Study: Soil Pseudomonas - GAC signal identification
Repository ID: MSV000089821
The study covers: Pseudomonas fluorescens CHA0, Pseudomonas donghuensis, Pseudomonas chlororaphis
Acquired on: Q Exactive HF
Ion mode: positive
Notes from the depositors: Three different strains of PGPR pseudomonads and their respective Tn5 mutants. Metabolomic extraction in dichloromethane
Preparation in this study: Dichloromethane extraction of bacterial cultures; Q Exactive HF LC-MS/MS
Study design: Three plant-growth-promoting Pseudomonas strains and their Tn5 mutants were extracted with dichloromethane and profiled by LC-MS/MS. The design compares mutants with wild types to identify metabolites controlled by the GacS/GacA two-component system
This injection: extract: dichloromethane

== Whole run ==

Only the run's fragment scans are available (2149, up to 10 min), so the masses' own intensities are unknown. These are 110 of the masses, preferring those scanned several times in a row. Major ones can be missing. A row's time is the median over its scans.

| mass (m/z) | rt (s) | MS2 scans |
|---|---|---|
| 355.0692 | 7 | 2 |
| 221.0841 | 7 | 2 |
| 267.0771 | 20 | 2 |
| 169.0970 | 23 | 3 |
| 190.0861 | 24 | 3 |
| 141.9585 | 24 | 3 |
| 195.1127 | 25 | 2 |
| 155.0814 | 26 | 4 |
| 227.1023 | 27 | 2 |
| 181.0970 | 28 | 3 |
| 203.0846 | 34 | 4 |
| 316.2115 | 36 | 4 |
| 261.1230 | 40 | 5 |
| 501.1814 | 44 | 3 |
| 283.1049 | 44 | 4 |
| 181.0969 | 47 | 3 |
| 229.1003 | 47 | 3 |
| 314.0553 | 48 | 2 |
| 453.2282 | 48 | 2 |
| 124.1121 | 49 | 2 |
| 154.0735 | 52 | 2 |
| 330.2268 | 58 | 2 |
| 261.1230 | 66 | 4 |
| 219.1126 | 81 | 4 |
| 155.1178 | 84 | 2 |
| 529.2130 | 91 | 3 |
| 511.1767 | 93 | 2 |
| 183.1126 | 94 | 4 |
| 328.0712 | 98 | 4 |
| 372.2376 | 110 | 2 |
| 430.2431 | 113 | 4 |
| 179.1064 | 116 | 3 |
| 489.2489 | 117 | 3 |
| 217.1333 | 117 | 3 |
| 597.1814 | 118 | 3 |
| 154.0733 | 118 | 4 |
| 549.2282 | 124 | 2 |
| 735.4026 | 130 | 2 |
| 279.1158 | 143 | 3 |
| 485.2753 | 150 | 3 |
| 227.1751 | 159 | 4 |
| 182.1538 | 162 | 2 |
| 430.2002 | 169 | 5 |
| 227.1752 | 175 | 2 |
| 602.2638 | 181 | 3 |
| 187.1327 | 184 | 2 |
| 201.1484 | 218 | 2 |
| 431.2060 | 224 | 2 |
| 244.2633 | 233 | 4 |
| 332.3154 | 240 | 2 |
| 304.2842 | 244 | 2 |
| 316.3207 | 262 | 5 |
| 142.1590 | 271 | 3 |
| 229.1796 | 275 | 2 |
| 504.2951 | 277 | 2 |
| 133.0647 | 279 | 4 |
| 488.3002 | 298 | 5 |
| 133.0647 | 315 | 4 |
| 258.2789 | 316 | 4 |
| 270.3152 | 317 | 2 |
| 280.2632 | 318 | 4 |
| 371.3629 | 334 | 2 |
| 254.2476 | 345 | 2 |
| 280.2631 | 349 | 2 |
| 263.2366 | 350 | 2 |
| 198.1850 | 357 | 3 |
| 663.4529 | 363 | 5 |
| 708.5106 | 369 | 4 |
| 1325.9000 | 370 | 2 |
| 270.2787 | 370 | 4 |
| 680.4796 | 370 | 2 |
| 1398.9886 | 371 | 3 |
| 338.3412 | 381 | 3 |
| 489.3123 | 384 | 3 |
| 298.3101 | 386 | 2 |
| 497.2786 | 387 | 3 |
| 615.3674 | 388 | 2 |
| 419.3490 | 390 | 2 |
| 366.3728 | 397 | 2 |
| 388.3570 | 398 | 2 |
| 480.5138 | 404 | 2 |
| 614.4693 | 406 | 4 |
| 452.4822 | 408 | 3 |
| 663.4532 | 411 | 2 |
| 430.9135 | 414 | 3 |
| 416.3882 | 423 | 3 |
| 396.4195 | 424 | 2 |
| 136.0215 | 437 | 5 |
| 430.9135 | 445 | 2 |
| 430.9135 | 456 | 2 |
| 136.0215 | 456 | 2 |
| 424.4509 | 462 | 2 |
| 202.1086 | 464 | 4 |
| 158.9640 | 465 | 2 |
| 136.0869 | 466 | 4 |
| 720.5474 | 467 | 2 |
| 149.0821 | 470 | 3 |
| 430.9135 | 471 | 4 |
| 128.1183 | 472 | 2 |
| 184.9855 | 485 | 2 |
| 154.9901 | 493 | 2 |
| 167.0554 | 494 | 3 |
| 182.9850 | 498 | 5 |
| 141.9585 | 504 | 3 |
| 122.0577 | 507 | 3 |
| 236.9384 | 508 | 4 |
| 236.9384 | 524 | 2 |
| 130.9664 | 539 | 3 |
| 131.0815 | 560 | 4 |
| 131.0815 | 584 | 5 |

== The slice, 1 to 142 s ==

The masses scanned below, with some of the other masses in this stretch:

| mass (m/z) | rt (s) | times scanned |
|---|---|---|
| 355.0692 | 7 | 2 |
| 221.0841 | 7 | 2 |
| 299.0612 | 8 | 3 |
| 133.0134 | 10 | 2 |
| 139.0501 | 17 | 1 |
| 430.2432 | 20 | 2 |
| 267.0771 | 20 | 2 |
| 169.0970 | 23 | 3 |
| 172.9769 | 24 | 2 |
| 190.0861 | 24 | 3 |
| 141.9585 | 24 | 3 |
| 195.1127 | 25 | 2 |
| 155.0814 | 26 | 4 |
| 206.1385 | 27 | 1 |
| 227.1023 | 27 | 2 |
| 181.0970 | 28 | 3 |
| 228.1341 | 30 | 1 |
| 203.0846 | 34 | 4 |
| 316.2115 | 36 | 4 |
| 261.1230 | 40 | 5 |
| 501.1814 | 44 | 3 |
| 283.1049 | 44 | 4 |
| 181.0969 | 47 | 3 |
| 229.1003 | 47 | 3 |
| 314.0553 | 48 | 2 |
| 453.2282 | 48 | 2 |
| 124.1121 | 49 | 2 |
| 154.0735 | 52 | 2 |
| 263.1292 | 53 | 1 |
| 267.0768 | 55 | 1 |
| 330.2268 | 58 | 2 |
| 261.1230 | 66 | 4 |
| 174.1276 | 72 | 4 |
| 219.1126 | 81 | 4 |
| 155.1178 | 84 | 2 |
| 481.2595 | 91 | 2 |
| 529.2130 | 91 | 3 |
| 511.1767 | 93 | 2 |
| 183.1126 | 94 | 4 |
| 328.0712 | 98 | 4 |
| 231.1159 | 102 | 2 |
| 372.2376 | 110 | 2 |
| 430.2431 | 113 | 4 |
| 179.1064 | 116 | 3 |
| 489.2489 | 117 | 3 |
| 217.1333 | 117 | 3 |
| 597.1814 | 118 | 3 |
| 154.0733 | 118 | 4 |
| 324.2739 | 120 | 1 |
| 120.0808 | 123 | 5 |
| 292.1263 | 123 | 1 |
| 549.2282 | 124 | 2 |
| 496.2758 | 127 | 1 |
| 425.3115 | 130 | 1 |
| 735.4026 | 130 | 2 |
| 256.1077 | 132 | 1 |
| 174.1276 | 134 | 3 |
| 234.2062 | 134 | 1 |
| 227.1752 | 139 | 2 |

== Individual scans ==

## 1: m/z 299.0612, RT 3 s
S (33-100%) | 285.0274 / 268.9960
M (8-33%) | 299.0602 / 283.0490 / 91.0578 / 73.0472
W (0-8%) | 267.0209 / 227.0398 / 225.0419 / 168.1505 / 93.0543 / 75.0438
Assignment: Small ions: 93.0543 C3H9O3+, 75.0438 C3H7O2+.

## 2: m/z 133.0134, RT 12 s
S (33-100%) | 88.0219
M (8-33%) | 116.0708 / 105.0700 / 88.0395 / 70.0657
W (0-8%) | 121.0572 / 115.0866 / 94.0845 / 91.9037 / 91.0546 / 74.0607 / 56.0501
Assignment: No annotation.

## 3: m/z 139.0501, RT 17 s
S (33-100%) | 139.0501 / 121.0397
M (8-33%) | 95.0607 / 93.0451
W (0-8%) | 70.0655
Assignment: Likely Urocanic acid, O=C(O)C=Cc1cnc[nH]1 (C6H6N2O2, [M+H]+). (p = 0.81). Likely class: Azoles.
Candidates for C6H6N2O2 [M+H]+, with the chance of each: Urocanic acid, O=C(O)C=Cc1cnc[nH]1, p=81%; something else, p=19%
Assigned peaks: 139.0501: C6H7N2O2+ precursor; 121.0397: C6H5N2O+ (H2O lost); 95.0607: C5H7N2+ (CO2 lost); 93.0451: C5H5N2+ (CH2O2 lost)

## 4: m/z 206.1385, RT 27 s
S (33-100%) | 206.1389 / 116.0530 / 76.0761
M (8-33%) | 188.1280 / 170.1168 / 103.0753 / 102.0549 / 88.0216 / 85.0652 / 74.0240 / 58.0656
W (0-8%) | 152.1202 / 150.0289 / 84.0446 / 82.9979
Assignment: Likely Dexpanthenol, CC(C)(CO)C(O)C(=O)NCCCO (C9H19NO4, [M+H]+). (p = 0.87). Likely class: Fatty Acyls.
Candidates for C9H19NO4 [M+H]+, with the chance of each: Dexpanthenol, CC(C)(CO)C(O)C(=O)NCCCO, p=87%; something else, p=13%
Assigned peaks: 206.1389: C9H20NO4+ precursor; 188.1280: C9H18NO3+ (H2O lost); 170.1168: C9H16NO2+ (2 H2O lost); 103.0753: C5H11O2+ (*C(O)C(C)(C)CO); 102.0549: C4H8NO2+ (*C(=O)NCCCO); 85.0652: C5H9O+ (C4H11NO3 lost); 84.0446: C4H6NO+; 76.0761: C3H10NO+ (C6H10O3 lost); 74.0240: C2H4NO2+ (C7H16O2 lost); 58.0656: C3H8N+ (C6H12O4 lost)

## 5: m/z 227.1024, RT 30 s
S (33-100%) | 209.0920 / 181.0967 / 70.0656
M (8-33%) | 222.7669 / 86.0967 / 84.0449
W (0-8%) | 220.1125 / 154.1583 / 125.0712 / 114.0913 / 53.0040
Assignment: [M+H]+ of C10H14N2O4; a weak lead is Cyclo(Pro-Glu), O=C(O)CCC1NC(=O)C2CCCN2C1=O or something close to it. (p = 0.62). Likely class: Carboxylic acids and derivatives.
Assigned peaks: 209.0920: C10H13N2O3+ (H2O lost); 181.0967: C9H13N2O2+ (CH2O2 lost); 125.0712: C6H9N2O+ (C4H6O3 lost); 114.0913: C6H12NO+ (C4H3NO3 lost); 86.0967: C5H12N+ (C5H3NO4 lost); 84.0449: C4H6NO+ (C6H9NO3 lost); 70.0656: C4H8N+ (C6H7NO4 lost)

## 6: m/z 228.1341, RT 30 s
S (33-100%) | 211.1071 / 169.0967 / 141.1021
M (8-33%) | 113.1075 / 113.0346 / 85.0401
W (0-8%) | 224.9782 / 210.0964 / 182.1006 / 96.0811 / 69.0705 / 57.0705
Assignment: Ion C10H18N3O3+, likely [M+H]+ of C10H17N3O3; structure open. (p = 0.90). Likely class: Carboxylic acids and derivatives.
Candidates for C10H17N3O3 [M+H]+, with the chance of each: Cordycedipeptide A, CCC(C)C1NC(=O)C(CC(N)=O)NC1=O, p=39%; CC(C)CC1NC(=O)C(CC(N)=O)NC1=O, p=20%; something else, p=41%
Assigned peaks: 211.1071: C10H15N2O3+ (NH3 lost); 169.0967: C8H13N2O2+ (C2H5NO lost); 141.1021: C7H13N2O+ (C3H5NO2 lost); 113.1075: C6H13N2+ (C4H5NO3 lost); 113.0346: C4H5N2O2+ (C6H13NO lost); 96.0811: C6H10N+ (C4H8N2O3 lost); 85.0401: C3H5N2O+ (C7H13NO2 lost); 57.0705: C4H9+ (C6H9N3O3 lost)

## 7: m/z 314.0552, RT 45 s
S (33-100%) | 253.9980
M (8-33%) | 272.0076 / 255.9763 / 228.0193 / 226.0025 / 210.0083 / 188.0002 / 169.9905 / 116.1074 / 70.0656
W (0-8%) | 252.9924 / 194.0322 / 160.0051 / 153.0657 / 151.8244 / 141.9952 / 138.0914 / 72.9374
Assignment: Candidate ion formulas, none certain: C10H12N5O5S+ 0.65. The first would be C10H11N5O5S as [M+H]+. Under C10H12N5O5S+: assigned product ions: 253.9980 C7H4N5O4S+, 252.9924 C9H5N2O5S+, 228.0193 C6H6N5O3S+, 226.0025 C6H4N5O3S+, 210.0083 C6H4N5O2S+, 169.9905 C6H4NO3S+, 153.0657 C7H9N2O2+, 141.9952 C5H4NO2S+, 138.0914 C8H12NO+, 70.0656 C4H8N+.

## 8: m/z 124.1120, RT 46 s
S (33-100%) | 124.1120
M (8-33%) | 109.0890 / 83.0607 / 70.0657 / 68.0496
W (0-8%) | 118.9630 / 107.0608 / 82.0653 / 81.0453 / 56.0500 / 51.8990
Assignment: Best ion formula, uncertain: C8H14N+. This scan alone may not settle the call. (p = 0.72).
Assigned peaks: 124.1120: C8H14N+ precursor; 82.0653: C5H8N+ (C3H6 lost); 70.0657: C4H8N+ (C4H6 lost); 68.0496: C4H6N+ (C4H8 lost); 56.0500: C3H6N+ (C5H8 lost)

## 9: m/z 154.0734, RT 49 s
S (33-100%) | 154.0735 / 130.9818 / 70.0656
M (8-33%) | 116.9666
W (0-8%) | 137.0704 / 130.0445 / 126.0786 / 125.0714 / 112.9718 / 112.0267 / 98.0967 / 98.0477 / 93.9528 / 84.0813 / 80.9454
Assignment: Unassigned.

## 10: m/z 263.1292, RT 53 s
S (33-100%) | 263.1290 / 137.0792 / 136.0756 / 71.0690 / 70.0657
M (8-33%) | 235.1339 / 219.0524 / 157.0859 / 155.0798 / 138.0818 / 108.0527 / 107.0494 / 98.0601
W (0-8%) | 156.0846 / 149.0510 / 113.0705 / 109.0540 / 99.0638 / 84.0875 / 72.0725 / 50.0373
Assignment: Small ions: 157.0859 C8H13O3+, 107.0494 C7H7O+, 70.0657 C4H8N+. Possible markers: 70.0657 (proline immonium).

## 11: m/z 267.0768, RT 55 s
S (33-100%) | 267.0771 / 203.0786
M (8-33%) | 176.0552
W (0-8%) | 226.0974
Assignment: [M+Na]+ of C10H16N2O3S; a weak lead is Cyclo(L-Pro-OMet), C[S+]([O-])CCC1NC(=O)C2CCCN2C1=O or something close to it. (p = 0.51). Likely class: Carboxylic acids and derivatives. Another ion of the same compound would help confirm this.
Assigned peaks: 267.0771: C10H16N2NaO3S+ precursor; 203.0786: C9H12N2NaO2+ (CH4OS lost); 176.0552: C7H9N2NaO2+•

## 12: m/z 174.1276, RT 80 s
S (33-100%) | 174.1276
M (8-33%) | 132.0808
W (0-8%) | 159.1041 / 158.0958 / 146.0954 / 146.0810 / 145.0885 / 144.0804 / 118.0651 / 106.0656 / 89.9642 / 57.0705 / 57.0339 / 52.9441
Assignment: [M+H]+ of C12H15N; probably 2,2,4-Trimethyl-1,2-dihydroquinoline, CC1=CC(C)(C)Nc2ccccc21 or a near isomer. (p = 0.72). Likely class: Quinolines and derivatives.
Candidates for C12H15N [M+H]+, with the chance of each: 2,2,4-Trimethyl-1,2-dihydroquinoline, CC1=CC(C)(C)Nc2ccccc21, p=43%; something else, p=57%
Assigned peaks: 174.1276: C12H16N+ precursor; 159.1041: C11H13N+•; 158.0958: C11H12N+ (CH4 lost); 145.0885: C10H11N+•; 144.0804: C10H10N+ (C2H6 lost); 132.0808: C9H10N+ (C3H6 lost); 118.0651: C8H8N+ (C4H8 lost); 106.0656: C7H8N+ (C5H8 lost); 57.0705: C4H9+ (C8H7N lost)

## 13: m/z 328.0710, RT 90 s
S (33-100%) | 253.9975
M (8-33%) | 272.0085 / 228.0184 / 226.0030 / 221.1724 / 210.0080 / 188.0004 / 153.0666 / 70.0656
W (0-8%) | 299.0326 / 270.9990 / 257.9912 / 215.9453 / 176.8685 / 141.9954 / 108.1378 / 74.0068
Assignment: Neutral losses: C4H8 to 272.0085. Small ions: 70.0656 C4H8N+.

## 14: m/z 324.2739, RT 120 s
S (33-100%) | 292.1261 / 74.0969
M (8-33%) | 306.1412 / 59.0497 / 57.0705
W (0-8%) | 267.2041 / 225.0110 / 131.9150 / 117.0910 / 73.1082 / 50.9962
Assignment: Small ions: 117.0910 C6H13O2+, 74.0969 C4H12N+.

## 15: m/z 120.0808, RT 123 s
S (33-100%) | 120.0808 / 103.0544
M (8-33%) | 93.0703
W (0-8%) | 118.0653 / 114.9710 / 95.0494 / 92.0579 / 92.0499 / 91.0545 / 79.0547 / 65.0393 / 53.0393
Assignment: Composition C8H10N+; not identified further. (p = 1.00). Likely class: Organonitrogen compounds.
Assigned peaks: 120.0808: C8H10N+ precursor; 103.0544: C8H7+ (NH3 lost); 93.0703: C7H9+ (HCN lost); 92.0499: C6H6N+ (C2H4 lost); 91.0545: C7H7+ (CH3N lost)

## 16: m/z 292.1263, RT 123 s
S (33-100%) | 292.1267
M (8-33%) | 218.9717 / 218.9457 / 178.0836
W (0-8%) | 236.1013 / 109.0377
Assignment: Composition C12H19N3NaO4+; not identified further. This scan alone may not settle the call.

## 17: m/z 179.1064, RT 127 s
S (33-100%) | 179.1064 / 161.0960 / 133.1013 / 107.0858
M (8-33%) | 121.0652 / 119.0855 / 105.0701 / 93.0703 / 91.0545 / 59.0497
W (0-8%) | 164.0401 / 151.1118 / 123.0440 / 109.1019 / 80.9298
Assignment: Composition C11H15O2+; not identified further. (p = 1.00).
Assigned peaks: 179.1064: C11H15O2+ precursor; 161.0960: C11H13O+ (H2O lost); 151.1118: C10H15O+ (CO lost); 133.1013: C10H13+ (CH2O2 lost); 123.0440: C7H7O2+ (C4H8 lost); 121.0652: C8H9O+ (C3H6O lost); 119.0855: C9H11+ (C2H4O2 lost); 109.1019: C8H13+ (C3H2O2 lost); 107.0858: C8H11+ (C3H4O2 lost); 105.0701: C8H9+ (C3H6O2 lost); 93.0703: C7H9+ (C4H6O2 lost); 91.0545: C7H7+ (C4H8O2 lost); 59.0497: C3H7O+ (C8H8O lost)

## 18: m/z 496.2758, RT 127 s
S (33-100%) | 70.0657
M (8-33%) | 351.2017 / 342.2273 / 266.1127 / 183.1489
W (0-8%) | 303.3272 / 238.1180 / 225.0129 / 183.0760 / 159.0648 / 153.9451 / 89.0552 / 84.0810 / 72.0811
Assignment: Ion C23H38N5O7+, likely [M+H]+ of C23H37N5O7; structure open. (p = 0.92). Likely class: Polypeptides.
Candidates for C23H37N5O7 [M+H]+, with the chance of each: CCC(C)C(NC(=O)C1CCCN1C(=O)CNC(=O)C1CCC(=O)N1)C(=O)NC(C(=O)O)C(C)C (in silico), p=8%; CC(C)CC(NC(=O)C1CCCN1C(=O)CNC(=O)C1CCC(=O)N1)C(=O)NC(C(=O)O)C(C)C (in silico), p=6%; something else, p=86%
Assigned peaks: 342.2273: C18H32NO5+ (C5H6N4O2 lost); 183.1489: C10H19N2O+; 183.0760: C8H11N2O3+; 84.0810: C5H10N+; 70.0657: C4H8N+

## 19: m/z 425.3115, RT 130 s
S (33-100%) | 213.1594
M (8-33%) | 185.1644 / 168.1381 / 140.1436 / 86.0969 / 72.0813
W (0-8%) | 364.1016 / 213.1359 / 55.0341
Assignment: Composition C22H41N4O4+; not identified further. (p = 0.99). Likely class: Carboxylic acids and derivatives.
Assigned peaks: 213.1594: C11H21N2O2+; 185.1644: C10H21N2O+; 168.1381: C10H18NO+; 140.1436: C9H18N+; 86.0969: C5H12N+; 72.0813: C4H10N+

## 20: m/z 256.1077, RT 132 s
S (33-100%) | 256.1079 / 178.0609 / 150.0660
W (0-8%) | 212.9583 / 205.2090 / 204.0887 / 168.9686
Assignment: Ion C14H14N3O2+, likely [M+H]+ of C14H13N3O2; structure open. (p = 0.98).
Assigned peaks: 256.1079: C14H14N3O2+ precursor; 178.0609: C8H8N3O2+ (C6H6 lost); 150.0660: C7H8N3O+ (C7H6O lost)

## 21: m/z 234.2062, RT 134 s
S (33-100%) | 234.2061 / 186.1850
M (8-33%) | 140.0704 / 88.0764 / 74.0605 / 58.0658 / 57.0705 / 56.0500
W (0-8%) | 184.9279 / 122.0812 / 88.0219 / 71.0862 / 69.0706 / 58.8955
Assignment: Tentatively N,N-bis(2-hydroxyethyl)octan-1-amine oxide, CCCCCCCC[N+]([O-])(CCO)CCO (C12H27NO3, [M+H]+). (p = 0.50). Likely class: Organonitrogen compounds.
Candidates for C12H27NO3 [M+H]+, with the chance of each: N,N-bis(2-hydroxyethyl)octan-1-amine oxide, CCCCCCCC[N+]([O-])(CCO)CCO, p=50%; CCCCC(CC)C[N+]([O-])(CCO)CCO (in silico), p=3%; something else, p=47%
Assigned peaks: 234.2061: C12H28NO3+ precursor; 186.1850: C11H24NO+ (CH4O2 lost); 122.0812: C4H12NO3+ (C8H16 lost); 88.0764: C4H10NO+ (C8H18O2 lost); 74.0605: C3H8NO+ (C9H20O2 lost); 71.0862: C5H11+ (C7H17NO3 lost); 69.0706: C5H9+; 58.0658: C3H8N+ (C9H20O3 lost); 57.0705: C4H9+ (C8H19NO3 lost); 56.0500: C3H6N+

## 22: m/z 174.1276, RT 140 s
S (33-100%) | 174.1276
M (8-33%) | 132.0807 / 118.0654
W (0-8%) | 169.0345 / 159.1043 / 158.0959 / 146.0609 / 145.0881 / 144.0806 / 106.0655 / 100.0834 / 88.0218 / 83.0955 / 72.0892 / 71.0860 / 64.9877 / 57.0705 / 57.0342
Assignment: [M+H]+ of C12H15N; probably 2,2,4-Trimethyl-1,2-dihydroquinoline, CC1=CC(C)(C)Nc2ccccc21 or a near isomer. (p = 0.73).
Candidates for C12H15N [M+H]+, with the chance of each: 2,2,4-Trimethyl-1,2-dihydroquinoline, CC1=CC(C)(C)Nc2ccccc21, p=37%; something else, p=63%
Assigned peaks: 174.1276: C12H16N+ precursor; 159.1043: C11H13N+•; 158.0959: C11H12N+ (CH4 lost); 145.0881: C10H11N+•; 144.0806: C10H10N+ (C2H6 lost); 132.0807: C9H10N+ (C3H6 lost); 118.0654: C8H8N+ (C4H8 lost); 106.0655: C7H8N+ (C5H8 lost); 71.0860: C5H11+ (C7H5N lost); 57.0705: C4H9+ (C8H7N lost)

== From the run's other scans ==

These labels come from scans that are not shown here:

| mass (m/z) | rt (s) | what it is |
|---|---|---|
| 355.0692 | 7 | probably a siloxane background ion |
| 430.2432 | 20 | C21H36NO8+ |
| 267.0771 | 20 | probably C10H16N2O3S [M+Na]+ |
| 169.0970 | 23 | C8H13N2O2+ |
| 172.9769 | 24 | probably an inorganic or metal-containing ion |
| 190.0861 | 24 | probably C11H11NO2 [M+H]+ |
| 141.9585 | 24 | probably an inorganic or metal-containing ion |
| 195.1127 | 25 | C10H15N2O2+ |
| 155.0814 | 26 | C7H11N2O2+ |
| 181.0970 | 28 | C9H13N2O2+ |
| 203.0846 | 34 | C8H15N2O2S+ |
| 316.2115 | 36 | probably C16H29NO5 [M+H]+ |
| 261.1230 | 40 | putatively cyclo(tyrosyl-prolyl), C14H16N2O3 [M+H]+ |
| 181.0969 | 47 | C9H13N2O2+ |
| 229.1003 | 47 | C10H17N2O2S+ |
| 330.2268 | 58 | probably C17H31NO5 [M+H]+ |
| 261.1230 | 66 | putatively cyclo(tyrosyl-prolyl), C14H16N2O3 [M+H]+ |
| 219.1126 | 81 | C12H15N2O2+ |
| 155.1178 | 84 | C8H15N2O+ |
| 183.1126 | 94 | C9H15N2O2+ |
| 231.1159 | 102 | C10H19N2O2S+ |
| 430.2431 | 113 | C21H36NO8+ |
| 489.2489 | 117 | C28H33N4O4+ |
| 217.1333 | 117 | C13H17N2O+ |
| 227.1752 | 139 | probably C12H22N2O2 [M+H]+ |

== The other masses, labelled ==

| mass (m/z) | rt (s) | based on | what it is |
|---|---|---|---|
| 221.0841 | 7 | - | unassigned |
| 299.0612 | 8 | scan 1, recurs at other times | unassigned (perhaps background, or a peak's tail) |
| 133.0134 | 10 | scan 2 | unassigned |
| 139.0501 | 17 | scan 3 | likely Urocanic acid, C6H6N2O2 [M+H]+ |
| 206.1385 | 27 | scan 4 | likely Dexpanthenol, C9H19NO4 [M+H]+ |
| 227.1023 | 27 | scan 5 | tentatively Cyclo(Pro-Glu) or an isomer, C10H14N2O4 [M+H]+ |
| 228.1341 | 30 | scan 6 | probably C10H17N3O3 [M+H]+ |
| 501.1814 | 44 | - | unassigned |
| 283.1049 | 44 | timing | probably [M+Na]+ of the molecule that gives 261.1230 (putatively cyclo(tyrosyl-prolyl)) |
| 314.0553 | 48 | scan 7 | unassigned |
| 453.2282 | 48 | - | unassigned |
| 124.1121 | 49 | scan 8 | tentatively C8H14N+ |
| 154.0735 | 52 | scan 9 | unassigned |
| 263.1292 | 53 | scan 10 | unassigned |
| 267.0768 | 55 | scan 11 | tentatively Cyclo(L-Pro-OMet) or an isomer, C10H16N2O3S [M+Na]+ |
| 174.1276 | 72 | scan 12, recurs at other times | likely 2,2,4-Trimethyl-1,2-dihydroquinoline or an isomer, C12H15N [M+H]+, usually a lab contaminant (perhaps background, or a peak's tail) |
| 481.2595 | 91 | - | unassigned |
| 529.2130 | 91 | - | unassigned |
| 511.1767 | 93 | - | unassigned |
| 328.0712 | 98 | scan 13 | unassigned |
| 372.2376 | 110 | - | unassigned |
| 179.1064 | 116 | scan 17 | C11H15O2+ |
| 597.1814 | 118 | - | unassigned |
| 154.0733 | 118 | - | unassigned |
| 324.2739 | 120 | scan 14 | unassigned |
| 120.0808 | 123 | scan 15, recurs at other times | C8H10N+ (perhaps background, or a peak's tail) |
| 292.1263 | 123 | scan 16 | probably C12H19N3NaO4+ |
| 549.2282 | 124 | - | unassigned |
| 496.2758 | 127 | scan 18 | probably C23H37N5O7 [M+H]+ |
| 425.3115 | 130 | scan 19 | C22H41N4O4+ |
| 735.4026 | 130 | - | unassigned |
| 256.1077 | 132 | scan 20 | probably C14H13N3O2 [M+H]+ |
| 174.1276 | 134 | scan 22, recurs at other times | likely 2,2,4-Trimethyl-1,2-dihydroquinoline or an isomer, C12H15N [M+H]+, usually a lab contaminant (perhaps background, or a peak's tail) |
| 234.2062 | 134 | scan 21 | tentatively N,N-bis(2-hydroxyethyl)octan-1-amine oxide, C12H27NO3 [M+H]+, usually a lab contaminant |

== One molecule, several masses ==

- At 40 s, 2 masses probably come from one molecule, putatively cyclo(tyrosyl-prolyl) (C14H16N2O3): 261.1230 [M+H]+ and 283.1049 [M+Na]+.